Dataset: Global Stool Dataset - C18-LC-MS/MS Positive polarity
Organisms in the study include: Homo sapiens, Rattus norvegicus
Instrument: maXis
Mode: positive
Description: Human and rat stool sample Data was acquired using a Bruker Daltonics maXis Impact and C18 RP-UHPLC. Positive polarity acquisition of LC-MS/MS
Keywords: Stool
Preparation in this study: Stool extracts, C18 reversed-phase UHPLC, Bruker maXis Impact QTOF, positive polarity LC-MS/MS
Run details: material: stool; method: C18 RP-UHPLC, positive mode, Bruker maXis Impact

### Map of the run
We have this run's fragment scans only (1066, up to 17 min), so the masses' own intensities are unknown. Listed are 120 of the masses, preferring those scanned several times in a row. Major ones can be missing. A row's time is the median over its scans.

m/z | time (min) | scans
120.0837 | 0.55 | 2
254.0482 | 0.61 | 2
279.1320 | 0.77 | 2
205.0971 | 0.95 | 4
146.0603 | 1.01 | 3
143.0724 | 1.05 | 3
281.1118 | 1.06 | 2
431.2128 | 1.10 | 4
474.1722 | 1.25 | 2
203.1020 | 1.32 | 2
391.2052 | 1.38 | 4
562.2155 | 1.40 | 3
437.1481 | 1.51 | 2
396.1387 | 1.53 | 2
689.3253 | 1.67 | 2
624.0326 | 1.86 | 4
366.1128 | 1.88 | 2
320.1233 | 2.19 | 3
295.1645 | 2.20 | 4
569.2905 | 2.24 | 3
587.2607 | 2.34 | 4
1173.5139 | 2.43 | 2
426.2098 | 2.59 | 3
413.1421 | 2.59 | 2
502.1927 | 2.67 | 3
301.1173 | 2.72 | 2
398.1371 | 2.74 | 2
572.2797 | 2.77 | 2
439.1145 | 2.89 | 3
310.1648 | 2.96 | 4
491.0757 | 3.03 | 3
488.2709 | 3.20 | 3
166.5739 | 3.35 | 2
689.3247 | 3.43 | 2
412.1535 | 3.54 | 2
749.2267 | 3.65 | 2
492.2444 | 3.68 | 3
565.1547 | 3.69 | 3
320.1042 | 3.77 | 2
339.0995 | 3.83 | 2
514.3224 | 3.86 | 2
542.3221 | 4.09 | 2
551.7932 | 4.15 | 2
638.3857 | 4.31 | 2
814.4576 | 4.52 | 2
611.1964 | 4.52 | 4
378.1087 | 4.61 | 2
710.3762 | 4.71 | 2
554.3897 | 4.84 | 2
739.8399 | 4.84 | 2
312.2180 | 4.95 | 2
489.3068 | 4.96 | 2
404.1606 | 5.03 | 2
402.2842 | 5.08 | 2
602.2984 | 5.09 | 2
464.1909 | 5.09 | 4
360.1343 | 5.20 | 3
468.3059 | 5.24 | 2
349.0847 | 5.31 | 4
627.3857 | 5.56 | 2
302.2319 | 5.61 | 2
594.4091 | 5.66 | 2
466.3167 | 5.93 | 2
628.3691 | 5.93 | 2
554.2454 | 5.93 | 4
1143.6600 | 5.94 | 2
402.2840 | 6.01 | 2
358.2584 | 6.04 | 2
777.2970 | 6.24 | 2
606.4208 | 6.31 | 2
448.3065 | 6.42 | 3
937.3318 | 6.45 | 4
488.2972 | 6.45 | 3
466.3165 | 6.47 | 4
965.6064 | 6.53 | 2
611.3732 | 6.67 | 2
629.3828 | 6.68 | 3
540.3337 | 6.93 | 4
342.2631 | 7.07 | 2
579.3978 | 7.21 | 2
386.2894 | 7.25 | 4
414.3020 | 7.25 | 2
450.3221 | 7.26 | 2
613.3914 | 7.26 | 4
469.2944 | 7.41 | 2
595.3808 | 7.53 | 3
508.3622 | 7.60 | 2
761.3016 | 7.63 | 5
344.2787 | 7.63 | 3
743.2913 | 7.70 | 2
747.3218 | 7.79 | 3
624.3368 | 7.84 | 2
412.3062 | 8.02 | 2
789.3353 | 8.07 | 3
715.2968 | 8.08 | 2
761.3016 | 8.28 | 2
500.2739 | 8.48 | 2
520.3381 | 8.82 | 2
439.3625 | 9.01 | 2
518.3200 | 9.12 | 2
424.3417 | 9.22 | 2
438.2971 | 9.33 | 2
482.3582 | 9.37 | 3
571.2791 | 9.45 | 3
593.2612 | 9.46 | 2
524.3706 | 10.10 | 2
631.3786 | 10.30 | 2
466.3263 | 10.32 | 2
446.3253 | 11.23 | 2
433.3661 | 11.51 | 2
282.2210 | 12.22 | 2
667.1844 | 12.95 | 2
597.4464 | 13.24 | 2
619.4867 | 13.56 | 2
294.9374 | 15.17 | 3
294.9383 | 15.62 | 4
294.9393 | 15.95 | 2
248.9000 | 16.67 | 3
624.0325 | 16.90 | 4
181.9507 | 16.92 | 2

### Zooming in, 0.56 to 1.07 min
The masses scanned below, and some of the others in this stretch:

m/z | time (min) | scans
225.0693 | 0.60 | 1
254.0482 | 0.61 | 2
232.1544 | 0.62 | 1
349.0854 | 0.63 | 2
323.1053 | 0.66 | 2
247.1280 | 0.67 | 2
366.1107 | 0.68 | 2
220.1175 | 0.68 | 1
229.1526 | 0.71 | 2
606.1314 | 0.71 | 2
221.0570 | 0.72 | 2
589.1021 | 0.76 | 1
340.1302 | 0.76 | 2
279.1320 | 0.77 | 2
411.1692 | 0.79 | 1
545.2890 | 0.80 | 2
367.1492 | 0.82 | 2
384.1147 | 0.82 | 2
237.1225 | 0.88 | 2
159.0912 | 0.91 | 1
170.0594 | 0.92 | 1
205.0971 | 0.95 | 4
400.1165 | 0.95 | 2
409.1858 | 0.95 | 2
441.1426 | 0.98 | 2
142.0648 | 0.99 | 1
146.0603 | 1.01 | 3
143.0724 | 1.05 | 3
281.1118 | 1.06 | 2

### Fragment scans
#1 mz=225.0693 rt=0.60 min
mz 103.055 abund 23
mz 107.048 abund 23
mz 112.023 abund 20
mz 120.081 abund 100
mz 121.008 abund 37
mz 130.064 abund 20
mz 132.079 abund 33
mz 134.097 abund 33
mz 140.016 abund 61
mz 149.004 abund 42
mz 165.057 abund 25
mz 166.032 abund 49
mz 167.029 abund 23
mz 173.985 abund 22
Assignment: Best ion formula, uncertain: C10H13N2O2S+. Another ion of the same compound would help confirm this.
Peak assignments:
  166.032 C8H8NOS+ (C2H5NO lost)
  149.004 C8H5OS+ (C2H8N2O lost)
  140.016 C6H6NOS+ (C4H7NO lost)
  134.097 C9H12N+ (CHNO2S lost)
  132.079 C9H10N+ (CH3NO2S lost)
  130.064 C9H8N+ (CH5NO2S lost)
  121.008 C2H5N2O2S+
  120.081 C8H10N+
  112.023 C5H6NS+
  107.048 C7H7O+
  103.055 C8H7+

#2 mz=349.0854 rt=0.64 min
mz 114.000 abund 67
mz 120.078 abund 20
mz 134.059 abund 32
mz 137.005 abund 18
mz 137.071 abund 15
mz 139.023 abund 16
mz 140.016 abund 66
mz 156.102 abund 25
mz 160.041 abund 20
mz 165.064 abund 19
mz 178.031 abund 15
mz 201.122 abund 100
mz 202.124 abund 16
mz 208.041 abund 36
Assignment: Best ion formula, uncertain: C16H17N2O5S+. Another ion of the same compound would help confirm this.
Peak assignments:
  208.041 C10H10NO2S+
  178.031 C9H8NOS+
  165.064 C8H9N2O2+
  140.016 C6H6NOS+
  139.023 C7H7OS+
  137.071 C7H9N2O+
  137.005 C7H5OS+
  134.059 C8H8NO+
  114.000 C4H4NOS+

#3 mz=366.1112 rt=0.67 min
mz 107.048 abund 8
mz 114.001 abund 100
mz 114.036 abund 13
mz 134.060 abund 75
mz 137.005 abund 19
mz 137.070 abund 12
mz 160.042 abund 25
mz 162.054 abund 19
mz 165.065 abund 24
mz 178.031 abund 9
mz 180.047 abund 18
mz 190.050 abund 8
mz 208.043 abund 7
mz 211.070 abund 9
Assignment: Formula C16H19N3O5S, ion [M+H]+. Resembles Amoxicillin (CC1(C)SC2C(NC(=O)C(N)c3ccc(O)cc3)C(=O)N2C1C(=O)O) but not peak for peak; possibly an isomer. Belongs to Organoheterocyclic compounds / Lactams.
Peak assignments:
  211.070 C9H11N2O4+
  208.043 C10H10NO2S+
  190.050 C10H8NO3+
  180.047 C9H10NOS+
  178.031 C9H8NOS+
  165.065 C8H9N2O2+
  162.054 C9H8NO2+
  160.042 C6H10NO2S+
  137.070 C7H9N2O+
  137.005 C7H5OS+
  134.060 C8H8NO+
  114.036 C5H8NS+
  114.001 C4H4NOS+
  107.048 C7H7O+

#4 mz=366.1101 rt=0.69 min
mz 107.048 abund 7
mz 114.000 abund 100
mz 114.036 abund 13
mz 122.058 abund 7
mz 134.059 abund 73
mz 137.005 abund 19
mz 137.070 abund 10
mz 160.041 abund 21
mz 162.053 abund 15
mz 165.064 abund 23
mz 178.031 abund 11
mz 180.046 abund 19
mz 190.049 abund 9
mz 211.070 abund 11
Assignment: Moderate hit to Amoxicillin, C12SC(C)(C)C(C(=O)O)N1C(=O)C2NC(=O)C(N)c1ccc(O)cc1; C16H19N3O5S as [M+H]+. The formula is firmer than the structure. Compound class: Lactams.
Peak assignments:
  211.070 C9H11N2O4+
  190.049 C10H8NO3+
  180.046 C9H10NOS+
  178.031 C9H8NOS+
  165.064 C8H9N2O2+
  162.053 C9H8NO2+
  160.041 C6H10NO2S+
  137.070 C7H9N2O+
  137.005 C7H5OS+
  134.059 C8H8NO+
  114.036 C5H8NS+
  114.000 C4H4NOS+
  107.048 C7H7O+

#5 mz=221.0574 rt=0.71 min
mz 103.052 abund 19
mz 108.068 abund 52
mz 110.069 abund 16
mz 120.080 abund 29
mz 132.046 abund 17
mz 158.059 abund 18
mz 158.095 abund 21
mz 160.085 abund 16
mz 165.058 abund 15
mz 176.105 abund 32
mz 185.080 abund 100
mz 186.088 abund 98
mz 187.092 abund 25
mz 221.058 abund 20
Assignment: Likely formula C10H9ClN4 ([M+H]+, ion C10H10ClN4+). This scan alone may not settle the call.
Peak assignments:
  221.058 C10H10ClN4+ (precursor)
  185.080 C10H9N4+ (HCl lost)
  160.085 C9H10N3+ (CClN lost)
  120.080 C8H10N+
  103.052 C8H7+

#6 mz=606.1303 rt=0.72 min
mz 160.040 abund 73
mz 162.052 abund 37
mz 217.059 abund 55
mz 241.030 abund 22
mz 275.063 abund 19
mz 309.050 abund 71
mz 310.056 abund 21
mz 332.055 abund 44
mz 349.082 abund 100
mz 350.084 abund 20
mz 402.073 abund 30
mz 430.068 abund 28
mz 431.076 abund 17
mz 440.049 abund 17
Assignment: Likely formula C22H31N5O9S3 ([M+H]+, ion C22H32N5O9S3+). Likely class: Carboxylic acids and derivatives.
Structure candidates for C22H31N5O9S3 [M+H]+, most likely first:
  CC1(C)SC(C(NC(=O)C(N)c2ccc(O)cc2)C(=O)NC(CSSCC(N)C(=O)O)C(=O)O)NC1C(=O)O (in silico) 21%
  none of these 79%
Peak assignments:
  160.040 C9H6NO2+

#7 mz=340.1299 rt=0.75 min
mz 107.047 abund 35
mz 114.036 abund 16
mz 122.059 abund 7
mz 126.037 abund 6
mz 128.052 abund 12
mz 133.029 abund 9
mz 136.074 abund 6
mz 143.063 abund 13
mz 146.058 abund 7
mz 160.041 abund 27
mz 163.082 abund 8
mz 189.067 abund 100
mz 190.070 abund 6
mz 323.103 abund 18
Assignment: Tentatively CC1(C)SC(CNC(=O)C(N)c2ccc(O)cc2)NC1C(=O)O (C15H21N3O4S, [M+H]+). Likely class: Carboxylic acids and derivatives.
Structure candidates for C15H21N3O4S [M+H]+, most likely first:
  CC1(C)SC(CNC(=O)C(N)c2ccc(O)cc2)NC1C(=O)O 61%
  none of these 39%
Peak assignments:
  323.103 C15H19N2O4S+ (NH3 lost)
  160.041 C6H10NO2S+
  146.058 C9H8NO+
  143.063 C6H11N2S+
  136.074 C8H10NO+
  133.029 C8H5O2+
  128.052 C6H10NS+
  126.037 C6H8NS+
  122.059 C7H8NO+
  114.036 C5H8NS+

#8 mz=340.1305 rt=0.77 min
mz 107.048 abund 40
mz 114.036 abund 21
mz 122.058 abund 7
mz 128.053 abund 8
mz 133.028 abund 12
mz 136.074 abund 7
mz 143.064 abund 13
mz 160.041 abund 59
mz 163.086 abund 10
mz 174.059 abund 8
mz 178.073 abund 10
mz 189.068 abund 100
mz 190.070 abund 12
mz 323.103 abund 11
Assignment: Tentatively CC1(C)SC(CNC(=O)C(N)c2ccc(O)cc2)NC1C(=O)O (C15H21N3O4S, [M+H]+). Likely class: Carboxylic acids and derivatives.
Structure candidates for C15H21N3O4S [M+H]+, most likely first:
  CC1(C)SC(CNC(=O)C(N)c2ccc(O)cc2)NC1C(=O)O 60%
  none of these 40%
Peak assignments:
  323.103 C15H19N2O4S+ (NH3 lost)
  189.068 C7H13N2O2S+
  174.059 C7H12NO2S+
  163.086 C9H11N2O+
  160.041 C6H10NO2S+
  143.064 C6H11N2S+
  136.074 C8H10NO+
  133.028 C8H5O2+
  128.053 C6H10NS+
  122.058 C7H8NO+
  114.036 C5H8NS+
  107.048 C7H7O+

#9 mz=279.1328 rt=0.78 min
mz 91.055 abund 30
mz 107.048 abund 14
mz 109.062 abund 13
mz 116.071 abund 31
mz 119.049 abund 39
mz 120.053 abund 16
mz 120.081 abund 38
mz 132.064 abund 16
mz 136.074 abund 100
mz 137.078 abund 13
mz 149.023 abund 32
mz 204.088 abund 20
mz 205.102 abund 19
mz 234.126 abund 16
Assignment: Likely formula C14H18N2O4 ([M+H]+, ion C14H19N2O4+). Likely class: Carboxylic acids and derivatives. This scan alone may not settle the call.
Peak assignments:
  149.023 C8H5O3+
  136.074 C8H10NO+
  132.064 C5H10NO3+
  120.081 C8H10N+
  119.049 C8H7O+
  116.071 C5H10NO2+
  109.062 C2H9N2O3+
  107.048 C7H7O+
  91.055 C7H7+

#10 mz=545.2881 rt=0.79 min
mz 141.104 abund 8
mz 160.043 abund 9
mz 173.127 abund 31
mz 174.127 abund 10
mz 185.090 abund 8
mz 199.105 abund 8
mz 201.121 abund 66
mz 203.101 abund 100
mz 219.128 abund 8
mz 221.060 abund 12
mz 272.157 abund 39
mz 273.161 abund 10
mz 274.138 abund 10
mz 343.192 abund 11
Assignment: [M+H]+ of C23H40N6O9; a weak lead is CC(NC(=O)C(NC(=O)C(N)C(C)O)C(C)C)C(=O)NC(C)C(=O)N1CCCC1C(=O)NC(CO)C(=O)O or something close to it. Likely class: Polypeptides. This scan alone may not settle the call.
Structure candidates for C23H40N6O9 [M+H]+, most likely first:
  CC(NC(=O)C(NC(=O)C(N)C(C)O)C(C)C)C(=O)NC(C)C(=O)N1CCCC1C(=O)NC(CO)C(=O)O 33%
  none of these 67%
Peak assignments:
  274.138 C11H20N3O5+
  221.060 C15H9O2+
  203.101 C8H15N2O4+
  174.127 C12H16N+

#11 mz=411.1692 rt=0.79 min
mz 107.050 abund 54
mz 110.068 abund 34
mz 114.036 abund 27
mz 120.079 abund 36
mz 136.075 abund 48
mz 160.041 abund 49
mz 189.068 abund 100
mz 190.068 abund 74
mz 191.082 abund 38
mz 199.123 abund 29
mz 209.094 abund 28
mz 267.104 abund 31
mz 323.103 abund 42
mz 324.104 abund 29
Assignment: Unassigned.

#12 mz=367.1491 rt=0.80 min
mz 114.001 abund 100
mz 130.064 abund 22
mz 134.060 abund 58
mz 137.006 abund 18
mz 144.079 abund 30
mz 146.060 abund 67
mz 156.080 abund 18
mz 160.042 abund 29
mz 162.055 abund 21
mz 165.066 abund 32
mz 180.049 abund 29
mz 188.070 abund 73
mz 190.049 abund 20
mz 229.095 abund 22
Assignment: Best ion formula, uncertain: C17H23N2O7+.
Peak assignments:
  229.095 C13H13N2O2+
  190.049 C10H8NO3+
  188.070 C11H10NO2+
  180.049 C5H10NO6+
  165.066 C8H9N2O2+
  162.055 C9H8NO2+
  156.080 C11H10N+
  146.060 C9H8NO+
  144.079 C10H10N+
  134.060 C8H8NO+
  130.064 C9H8N+

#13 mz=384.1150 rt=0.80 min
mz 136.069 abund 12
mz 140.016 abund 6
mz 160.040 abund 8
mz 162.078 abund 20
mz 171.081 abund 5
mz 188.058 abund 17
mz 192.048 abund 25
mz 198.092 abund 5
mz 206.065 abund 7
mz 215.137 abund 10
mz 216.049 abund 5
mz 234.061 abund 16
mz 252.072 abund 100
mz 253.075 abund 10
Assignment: [M+H]+ of C14H17N5O8, probably S-N6-succinyladenosine, O=C(O)CC(Nc1ncnc2c1ncn2C1OC(CO)C(O)C1O)C(=O)O.
Structure candidates for C14H17N5O8 [M+H]+, most likely first:
  S-N6-succinyladenosine, O=C(O)CC(Nc1ncnc2c1ncn2C1OC(CO)C(O)C1O)C(=O)O 79%
  none of these 21%
Peak assignments:
  252.072 C9H10N5O4+ (*n1cnc2c(NC(CC(=O)O)C(=O)O)ncnc21)
  160.040 C9H6NO2+

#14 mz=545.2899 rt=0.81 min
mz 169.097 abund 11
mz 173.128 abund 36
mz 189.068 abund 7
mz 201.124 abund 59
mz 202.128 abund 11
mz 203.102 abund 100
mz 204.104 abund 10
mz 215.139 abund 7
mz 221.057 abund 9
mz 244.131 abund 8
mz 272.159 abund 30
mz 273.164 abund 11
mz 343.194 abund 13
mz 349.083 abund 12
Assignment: [M+H]+ of C23H40N6O9; a weak lead is CC(NC(=O)C(NC(=O)C(N)C(C)O)C(C)C)C(=O)NC(C)C(=O)N1CCCC1C(=O)NC(CO)C(=O)O or something close to it. Likely class: Polypeptides. This scan alone may not settle the call.
Structure candidates for C23H40N6O9 [M+H]+, most likely first:
  CC(NC(=O)C(NC(=O)C(N)C(C)O)C(C)C)C(=O)NC(C)C(=O)N1CCCC1C(=O)NC(CO)C(=O)O 33%
  none of these 67%
Peak assignments:
  244.131 C15H18NO2+
  215.139 C10H19N2O3+
  201.124 C9H17N2O3+
  189.068 C15H9+
  173.128 C8H17N2O2+
  169.097 C8H13N2O2+

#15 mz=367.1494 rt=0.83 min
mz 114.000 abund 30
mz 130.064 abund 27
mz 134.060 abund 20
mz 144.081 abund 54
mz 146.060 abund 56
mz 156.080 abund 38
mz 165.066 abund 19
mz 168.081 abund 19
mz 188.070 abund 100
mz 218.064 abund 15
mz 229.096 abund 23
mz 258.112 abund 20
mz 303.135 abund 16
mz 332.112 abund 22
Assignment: [M+H]+ of C17H22N2O7. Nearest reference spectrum 1-beta-D-Glucopyranosyl-L-tryptophan, NC(Cc1cn(C2OC(CO)C(O)C(O)C2O)c2ccccc12)C(=O)O; the fit is partial, so an isomer is as likely. (Nucleosides, nucleotides, and analogues / Nucleoside and nucleotide analogues).
Peak assignments:
  332.112 C17H18NO6+ (H2O + NH3 lost)
  303.135 C16H19N2O4+ (CH2O2 + H2O lost)
  258.112 C15H16NO3+
  229.096 C13H13N2O2+
  218.064 C8H12NO6+
  188.070 C11H10NO2+
  168.081 C12H10N+
  156.080 C11H10N+
  146.060 C9H8NO+
  144.081 C10H10N+
  130.064 C9H8N+

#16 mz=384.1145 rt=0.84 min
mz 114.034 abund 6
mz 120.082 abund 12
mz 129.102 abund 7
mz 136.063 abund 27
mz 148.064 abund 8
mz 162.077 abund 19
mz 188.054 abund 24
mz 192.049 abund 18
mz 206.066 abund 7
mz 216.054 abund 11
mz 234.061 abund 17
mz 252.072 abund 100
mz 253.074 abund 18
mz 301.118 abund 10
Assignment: C14H17N5O8, [M+H]+: S-N6-succinyladenosine or an isomer (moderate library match). O=C(O)CC(Nc1ncnc2c1ncn2C1OC(CO)C(O)C1O)C(=O)O. Class: Nucleosides, nucleotides, and analogues > Purine nucleosides.
Peak assignments:
  252.072 C9H10N5O4+

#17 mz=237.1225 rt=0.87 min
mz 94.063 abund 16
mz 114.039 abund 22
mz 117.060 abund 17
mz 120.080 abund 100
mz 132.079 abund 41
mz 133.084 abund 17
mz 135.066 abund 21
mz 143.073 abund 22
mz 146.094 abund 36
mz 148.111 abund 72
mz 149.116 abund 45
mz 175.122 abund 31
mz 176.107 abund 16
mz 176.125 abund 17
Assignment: Best ion formula, uncertain: C12H17N2O3+.
Peak assignments:
  176.107 C11H14NO+ (CH3NO2 lost)
  175.122 C11H15N2+ (CH2O3 lost)
  148.111 C10H14N+ (C2H3NO3 lost)
  132.079 C9H10N+
  120.080 C8H10N+
  94.063 C6H8N+

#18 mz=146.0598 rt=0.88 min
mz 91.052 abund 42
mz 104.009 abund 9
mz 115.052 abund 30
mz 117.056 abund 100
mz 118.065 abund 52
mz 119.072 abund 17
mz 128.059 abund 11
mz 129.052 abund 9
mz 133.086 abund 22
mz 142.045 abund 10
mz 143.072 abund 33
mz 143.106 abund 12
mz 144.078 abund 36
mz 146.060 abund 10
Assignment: Ion formula C9H8NO+; adduct and structure open. This scan alone may not settle the call.
Peak assignments:
  146.060 C9H8NO+ (precursor)
  118.065 C8H8N+ (CO lost)
  91.052 C7H7+ (C2HNO lost)

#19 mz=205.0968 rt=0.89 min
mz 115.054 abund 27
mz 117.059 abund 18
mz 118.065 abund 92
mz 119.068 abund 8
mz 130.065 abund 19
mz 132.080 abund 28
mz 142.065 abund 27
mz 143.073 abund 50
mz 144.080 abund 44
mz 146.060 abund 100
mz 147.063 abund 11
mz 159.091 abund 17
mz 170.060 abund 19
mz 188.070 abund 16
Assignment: [M+H]+ of Tryptophan (C11H12N2O2); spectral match. NC(Cc1c[nH]c2ccccc12)C(=O)O Regioisomers cannot be ruled out by MS2. Belongs to Organoheterocyclic compounds / Indoles and derivatives.
Peak assignments:
  188.070 C11H10NO2+ (NH3 lost)
  170.060 C11H8NO+ (H2O + NH3 lost)
  159.091 C10H11N2+ tryptophan immonium
  146.060 C9H8NO+ (C2H5NO lost)
  144.080 C10H10N+ (CH3NO2 lost)
  142.065 C10H8N+ (CH5NO2 lost)
  132.080 C9H10N+ (*Cc1c[nH]c2ccccc12)
  130.065 C9H8N+ indolylmethyl (quinolinium)
  118.065 C8H8N+ (*c1c[nH]c2ccccc12)
  115.054 C9H7+ (C2H6N2O2 lost)

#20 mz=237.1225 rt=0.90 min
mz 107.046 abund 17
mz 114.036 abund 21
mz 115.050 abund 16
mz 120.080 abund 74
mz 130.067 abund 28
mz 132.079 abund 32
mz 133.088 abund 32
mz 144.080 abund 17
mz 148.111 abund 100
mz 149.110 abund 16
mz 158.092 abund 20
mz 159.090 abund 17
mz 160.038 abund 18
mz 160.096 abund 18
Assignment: Best ion formula, uncertain: C12H17N2O3+.
Peak assignments:
  160.096 C7H14NO3+ (C5H3N lost)
  160.038 C9H6NO2+
  159.090 C10H11N2+ (C2H6O3 lost)
  148.111 C10H14N+ (C2H3NO3 lost)
  144.080 C10H10N+ (C2H7NO3 lost)
  120.080 C8H10N+
  115.050 C4H7N2O2+
  107.046 C2H7N2O3+

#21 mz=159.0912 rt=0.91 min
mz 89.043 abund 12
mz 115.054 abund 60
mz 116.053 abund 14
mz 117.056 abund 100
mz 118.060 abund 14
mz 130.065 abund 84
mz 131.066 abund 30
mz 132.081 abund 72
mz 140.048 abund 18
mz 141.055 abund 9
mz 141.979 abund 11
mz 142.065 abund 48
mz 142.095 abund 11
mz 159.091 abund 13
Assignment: Likely formula C10H10N2 ([M+H]+, ion C10H11N2+). Likely class: Indoles and derivatives.
Structure candidates for C10H10N2 [M+H]+, most likely first:
  1,2,3,4-tetrahydropyrrolo[2,3-b]indole, c1ccc2c3c([nH]c2c1)NCC3 39%
  3-(aziridin-2-yl)-1H-indole, c1ccc2c(C3CN3)c[nH]c2c1 10%
  2-(1H-indol-3-yl)ethanimine, N=CCc1c[nH]c2ccccc12 6%
  none of these 45%
Peak assignments:
  159.091 C10H11N2+ (precursor)
  142.065 C10H8N+ (NH3 lost)
  132.081 C9H10N+ (HCN lost)
  130.065 C9H8N+ (CH3N lost)
  115.054 C9H7+ (CH4N2 lost)

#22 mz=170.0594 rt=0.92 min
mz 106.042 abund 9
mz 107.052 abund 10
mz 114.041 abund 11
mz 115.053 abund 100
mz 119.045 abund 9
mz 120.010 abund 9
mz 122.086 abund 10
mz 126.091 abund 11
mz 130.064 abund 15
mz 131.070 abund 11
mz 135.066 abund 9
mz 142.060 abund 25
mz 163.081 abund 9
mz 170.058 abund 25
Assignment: Likely formula C11H7NO ([M+H]+, ion C11H8NO+).
Peak assignments:
  170.058 C11H8NO+ (precursor)
  115.053 C9H7+ (C2HNO lost)

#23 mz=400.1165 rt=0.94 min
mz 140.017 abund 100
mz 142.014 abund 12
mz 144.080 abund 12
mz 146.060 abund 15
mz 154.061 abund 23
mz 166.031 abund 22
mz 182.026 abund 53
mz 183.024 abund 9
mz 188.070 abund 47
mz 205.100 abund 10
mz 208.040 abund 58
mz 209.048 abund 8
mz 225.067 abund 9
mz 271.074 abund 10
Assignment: Ranked ion formulas (unconfirmed): C16H22N3O7S+ 0.65. Assuming C16H22N3O7S+: peaks explained: 271.074 C11H15N2O4S+, 209.048 C7H13O5S+, 188.070 C11H10NO2+, 182.026 C8H8NO2S+, 166.031 C8H8NOS+, 154.061 C6H8N3O2+, 146.060 C9H8NO+, 144.080 C10H10N+, 142.014 C5H4NO4+, 140.017 C6H6NOS+.

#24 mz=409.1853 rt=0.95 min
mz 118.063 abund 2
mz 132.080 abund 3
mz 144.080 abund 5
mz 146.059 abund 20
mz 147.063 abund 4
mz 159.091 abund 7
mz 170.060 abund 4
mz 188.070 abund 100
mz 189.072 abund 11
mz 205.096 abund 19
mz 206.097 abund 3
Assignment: Elutes with scan 19, and together they fit one molecule, C11H12N2O2, as [M+H]+ there and [2M+H]+ here. The ion is then C22H25N4O4+.
Peak assignments:
  205.096 C11H13N2O2+
  188.070 C11H10NO2+
  159.091 C10H11N2+
  146.059 C9H8NO+
  144.080 C10H10N+

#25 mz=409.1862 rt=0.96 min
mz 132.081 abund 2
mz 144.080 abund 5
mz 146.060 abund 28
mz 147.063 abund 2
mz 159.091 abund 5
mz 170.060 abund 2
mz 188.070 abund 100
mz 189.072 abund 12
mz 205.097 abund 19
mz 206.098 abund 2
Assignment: Elutes with scan 19, and the two masses fit one molecule, C11H12N2O2, as [M+H]+ there and [2M+H]+ here. That would make the ion C22H25N4O4+.
Peak assignments:
  205.097 C11H13N2O2+
  188.070 C11H10NO2+
  159.091 C10H11N2+
  146.060 C9H8NO+
  144.080 C10H10N+

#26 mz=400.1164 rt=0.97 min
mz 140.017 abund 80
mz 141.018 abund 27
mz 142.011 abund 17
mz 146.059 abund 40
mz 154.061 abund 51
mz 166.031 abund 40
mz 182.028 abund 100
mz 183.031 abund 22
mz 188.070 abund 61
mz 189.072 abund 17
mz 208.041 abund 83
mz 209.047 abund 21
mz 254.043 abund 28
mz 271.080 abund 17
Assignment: Ranked ion formulas (unconfirmed): C16H22N3O7S+ 0.21.

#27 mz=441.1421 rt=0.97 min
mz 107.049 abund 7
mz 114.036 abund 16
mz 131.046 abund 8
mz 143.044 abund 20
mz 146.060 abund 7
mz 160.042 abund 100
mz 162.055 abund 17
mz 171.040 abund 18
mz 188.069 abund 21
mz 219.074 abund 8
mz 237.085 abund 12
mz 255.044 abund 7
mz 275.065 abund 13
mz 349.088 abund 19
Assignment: Best ion formula, uncertain: C18H25N4O7S+.
Structure candidates, most likely first:
  CC1(C)SC(C(NC(=O)C(N)c2ccc(O)cc2)C(=O)NCC(=O)O)NC1C(=O)O as [M+H]+ (in silico) 6%
  CC1(C)SC2C(NC(=O)C(NCC(=O)O)c3ccc(O)cc3)C(=O)N2C1C(=O)O as [M+NH4]+ (in silico) 5%
  CC1(C)SC2C(NC(=O)C(NC(=O)CO)c3ccc(O)cc3)C(=O)N2C1C(=O)O as [M+NH4]+ (in silico) 3%
  none of these 86%
Peak assignments:
  349.088 C16H17N2O5S+ (C2H8N2O2 lost)
  255.044 C10H11N2O4S+
  188.069 C11H10NO2+
  171.040 C6H7N2O4+
  162.055 C9H8NO2+
  160.042 C6H10NO2S+
  146.060 C9H8NO+
  143.044 C5H7N2O3+
  131.046 C4H7N2O3+
  114.036 C5H8NS+
  107.049 C7H7O+

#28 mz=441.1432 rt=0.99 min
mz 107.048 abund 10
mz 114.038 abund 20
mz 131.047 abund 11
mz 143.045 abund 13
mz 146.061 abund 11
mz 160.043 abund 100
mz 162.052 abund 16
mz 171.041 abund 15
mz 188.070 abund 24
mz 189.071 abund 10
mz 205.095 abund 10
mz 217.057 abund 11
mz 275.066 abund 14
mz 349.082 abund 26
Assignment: Best ion formula, uncertain: C18H25N4O7S+.
Structure candidates, most likely first:
  CC1(C)SC(C(NC(=O)C(N)c2ccc(O)cc2)C(=O)NCC(=O)O)NC1C(=O)O as [M+H]+ (in silico) 6%
  CC1(C)SC2C(NC(=O)C(NCC(=O)O)c3ccc(O)cc3)C(=O)N2C1C(=O)O as [M+NH4]+ (in silico) 5%
  CC1(C)SC2C(NC(=O)C(NC(=O)CO)c3ccc(O)cc3)C(=O)N2C1C(=O)O as [M+NH4]+ (in silico) 3%
  none of these 86%
Peak assignments:
  217.057 C6H9N4O5+
  205.095 C11H13N2O2+
  188.070 C11H10NO2+
  162.052 C4H8N3O4+
  160.043 C6H10NO2S+
  146.061 C9H8NO+
  143.045 C5H7N2O3+
  114.038 C5H8NS+
  107.048 C7H7O+

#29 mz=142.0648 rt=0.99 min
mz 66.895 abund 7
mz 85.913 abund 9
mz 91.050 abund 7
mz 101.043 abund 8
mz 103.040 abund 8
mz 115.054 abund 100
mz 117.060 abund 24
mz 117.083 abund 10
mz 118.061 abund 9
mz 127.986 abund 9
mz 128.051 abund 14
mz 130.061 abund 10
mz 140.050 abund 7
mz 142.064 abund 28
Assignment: Ion formula C10H8N+; adduct and structure open. Possibly formed in the source.
Peak assignments:
  142.064 C10H8N+ (precursor)
  115.054 C9H7+ (HCN lost)

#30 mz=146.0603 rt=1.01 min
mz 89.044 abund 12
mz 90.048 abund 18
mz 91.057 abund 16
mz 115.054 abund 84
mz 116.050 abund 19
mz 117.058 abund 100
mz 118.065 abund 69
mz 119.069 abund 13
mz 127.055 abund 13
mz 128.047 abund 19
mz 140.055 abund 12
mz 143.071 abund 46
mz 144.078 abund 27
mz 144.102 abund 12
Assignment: Ion formula C9H8NO+; adduct and structure open. Possibly formed in the source.

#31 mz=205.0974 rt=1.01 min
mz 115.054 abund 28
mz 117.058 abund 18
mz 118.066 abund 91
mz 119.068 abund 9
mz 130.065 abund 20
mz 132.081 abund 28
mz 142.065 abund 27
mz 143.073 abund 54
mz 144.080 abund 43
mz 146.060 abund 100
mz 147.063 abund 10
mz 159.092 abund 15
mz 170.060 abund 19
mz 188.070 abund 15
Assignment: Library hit: Tryptophan; C11H12N2O2; [M+H]+; OC(=O)C(N)Cc1c[nH]c2ccccc12. Belongs to Organoheterocyclic compounds / Indoles and derivatives.
Peak assignments:
  188.070 C11H10NO2+ (NH3 lost)
  170.060 C11H8NO+ (H2O + NH3 lost)
  159.092 C10H11N2+ tryptophan immonium
  146.060 C9H8NO+ (C2H5NO lost)
  144.080 C10H10N+ (CH3NO2 lost)
  142.065 C10H8N+ (CH5NO2 lost)
  132.081 C9H10N+ (*Cc1c[nH]c2ccccc12)
  130.065 C9H8N+ indolylmethyl (quinolinium)
  118.066 C8H8N+ (*c1c[nH]c2ccccc12)
  115.054 C9H7+ (C2H6N2O2 lost)

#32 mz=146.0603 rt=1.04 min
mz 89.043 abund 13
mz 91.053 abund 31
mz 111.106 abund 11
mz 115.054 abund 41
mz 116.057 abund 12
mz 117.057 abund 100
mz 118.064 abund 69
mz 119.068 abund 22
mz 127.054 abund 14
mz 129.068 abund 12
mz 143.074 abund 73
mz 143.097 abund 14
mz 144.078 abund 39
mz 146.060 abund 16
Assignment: Ion formula C9H8NO+; adduct and structure open. Possibly formed in the source.

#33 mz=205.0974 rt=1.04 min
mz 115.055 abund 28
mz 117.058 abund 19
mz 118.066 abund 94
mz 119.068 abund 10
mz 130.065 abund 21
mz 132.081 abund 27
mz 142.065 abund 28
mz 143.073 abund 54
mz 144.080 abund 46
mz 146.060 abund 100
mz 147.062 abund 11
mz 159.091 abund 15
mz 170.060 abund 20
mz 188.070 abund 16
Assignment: Level 2: Tryptophan | C11H12N2O2 | [M+H]+ | O=C(O)C(N)Cc1c[nH]c2ccccc12. Compound class: Organoheterocyclic compounds / Indoles and derivatives.
Peak assignments:
  188.070 C11H10NO2+ (NH3 lost)
  170.060 C11H8NO+ (H2O + NH3 lost)
  159.091 C10H11N2+ tryptophan immonium
  146.060 C9H8NO+ (C2H5NO lost)
  144.080 C10H10N+ (CH3NO2 lost)
  142.065 C10H8N+ (CH5NO2 lost)
  132.081 C9H10N+ (*Cc1c[nH]c2ccccc12)
  130.065 C9H8N+ indolylmethyl (quinolinium)
  118.066 C8H8N+ (*c1c[nH]c2ccccc12)
  115.055 C9H7+ (C2H6N2O2 lost)

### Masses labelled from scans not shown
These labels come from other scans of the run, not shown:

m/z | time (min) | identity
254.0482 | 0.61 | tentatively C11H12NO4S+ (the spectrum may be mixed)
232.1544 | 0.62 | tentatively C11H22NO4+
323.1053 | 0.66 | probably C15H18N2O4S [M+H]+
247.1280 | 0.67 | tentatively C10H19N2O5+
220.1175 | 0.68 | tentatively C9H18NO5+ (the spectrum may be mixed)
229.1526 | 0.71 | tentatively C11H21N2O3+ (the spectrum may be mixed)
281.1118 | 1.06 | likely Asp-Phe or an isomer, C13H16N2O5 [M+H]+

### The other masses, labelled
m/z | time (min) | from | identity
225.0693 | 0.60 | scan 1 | tentatively C10H13N2O2S+
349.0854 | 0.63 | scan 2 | tentatively C16H17N2O5S+
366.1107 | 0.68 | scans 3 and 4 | tentatively Amoxicillin or an isomer, C16H19N3O5S [M+H]+
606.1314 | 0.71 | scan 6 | probably C22H31N5O9S3 [M+H]+
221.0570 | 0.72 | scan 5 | probably C10H9ClN4 [M+H]+
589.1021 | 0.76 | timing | probably [M+H-NH3]+ of the molecule that gives 606.1314 (C22H31N5O9S3)
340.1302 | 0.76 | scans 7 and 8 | tentatively CC1(C)SC(CNC(=O)C(N)c2ccc(O)cc2)NC1C(=O)O, C15H21N3O4S [M+H]+
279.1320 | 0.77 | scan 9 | probably C14H18N2O4 [M+H]+
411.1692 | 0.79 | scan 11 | not assigned
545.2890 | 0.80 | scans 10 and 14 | tentatively CC(NC(=O)C(NC(=O)C(N)C(C)O)C(C)C)C(=O)NC(C)C(=O)N1CCCC1C(=O)NC(CO)C(=O)O or an isomer, C23H40N6O9 [M+H]+
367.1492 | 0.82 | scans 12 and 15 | tentatively 1-beta-D-Glucopyranosyl-L-tryptophan or an isomer, C17H22N2O7 [M+H]+
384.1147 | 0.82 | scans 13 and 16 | likely S-N6-succinyladenosine, C14H17N5O8 [M+H]+
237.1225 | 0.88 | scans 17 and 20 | tentatively C12H17N2O3+
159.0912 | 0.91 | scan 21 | probably C10H10N2 [M+H]+
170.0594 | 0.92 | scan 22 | probably C11H7NO [M+H]+
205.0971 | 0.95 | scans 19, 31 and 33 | putatively Tryptophan, C11H12N2O2 [M+H]+
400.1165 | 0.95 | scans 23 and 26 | not assigned
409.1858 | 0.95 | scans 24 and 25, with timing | probably [2M+H]+ of the molecule that gives 205.0971 (putatively Tryptophan)
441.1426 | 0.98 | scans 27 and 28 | tentatively C18H25N4O7S+
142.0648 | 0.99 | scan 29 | C10H8N+
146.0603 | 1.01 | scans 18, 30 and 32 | probably C9H8NO+
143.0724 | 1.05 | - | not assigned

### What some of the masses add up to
- At 0.71 min, 2 masses probably come from one molecule, C22H31N5O9S3: 606.1314 [M+H]+ and 589.1021 [M+H-NH3]+.
- At 0.95 min, 2 masses probably come from one molecule, putatively Tryptophan (C11H12N2O2): 205.0971 [M+H]+ and 409.1858 [2M+H]+.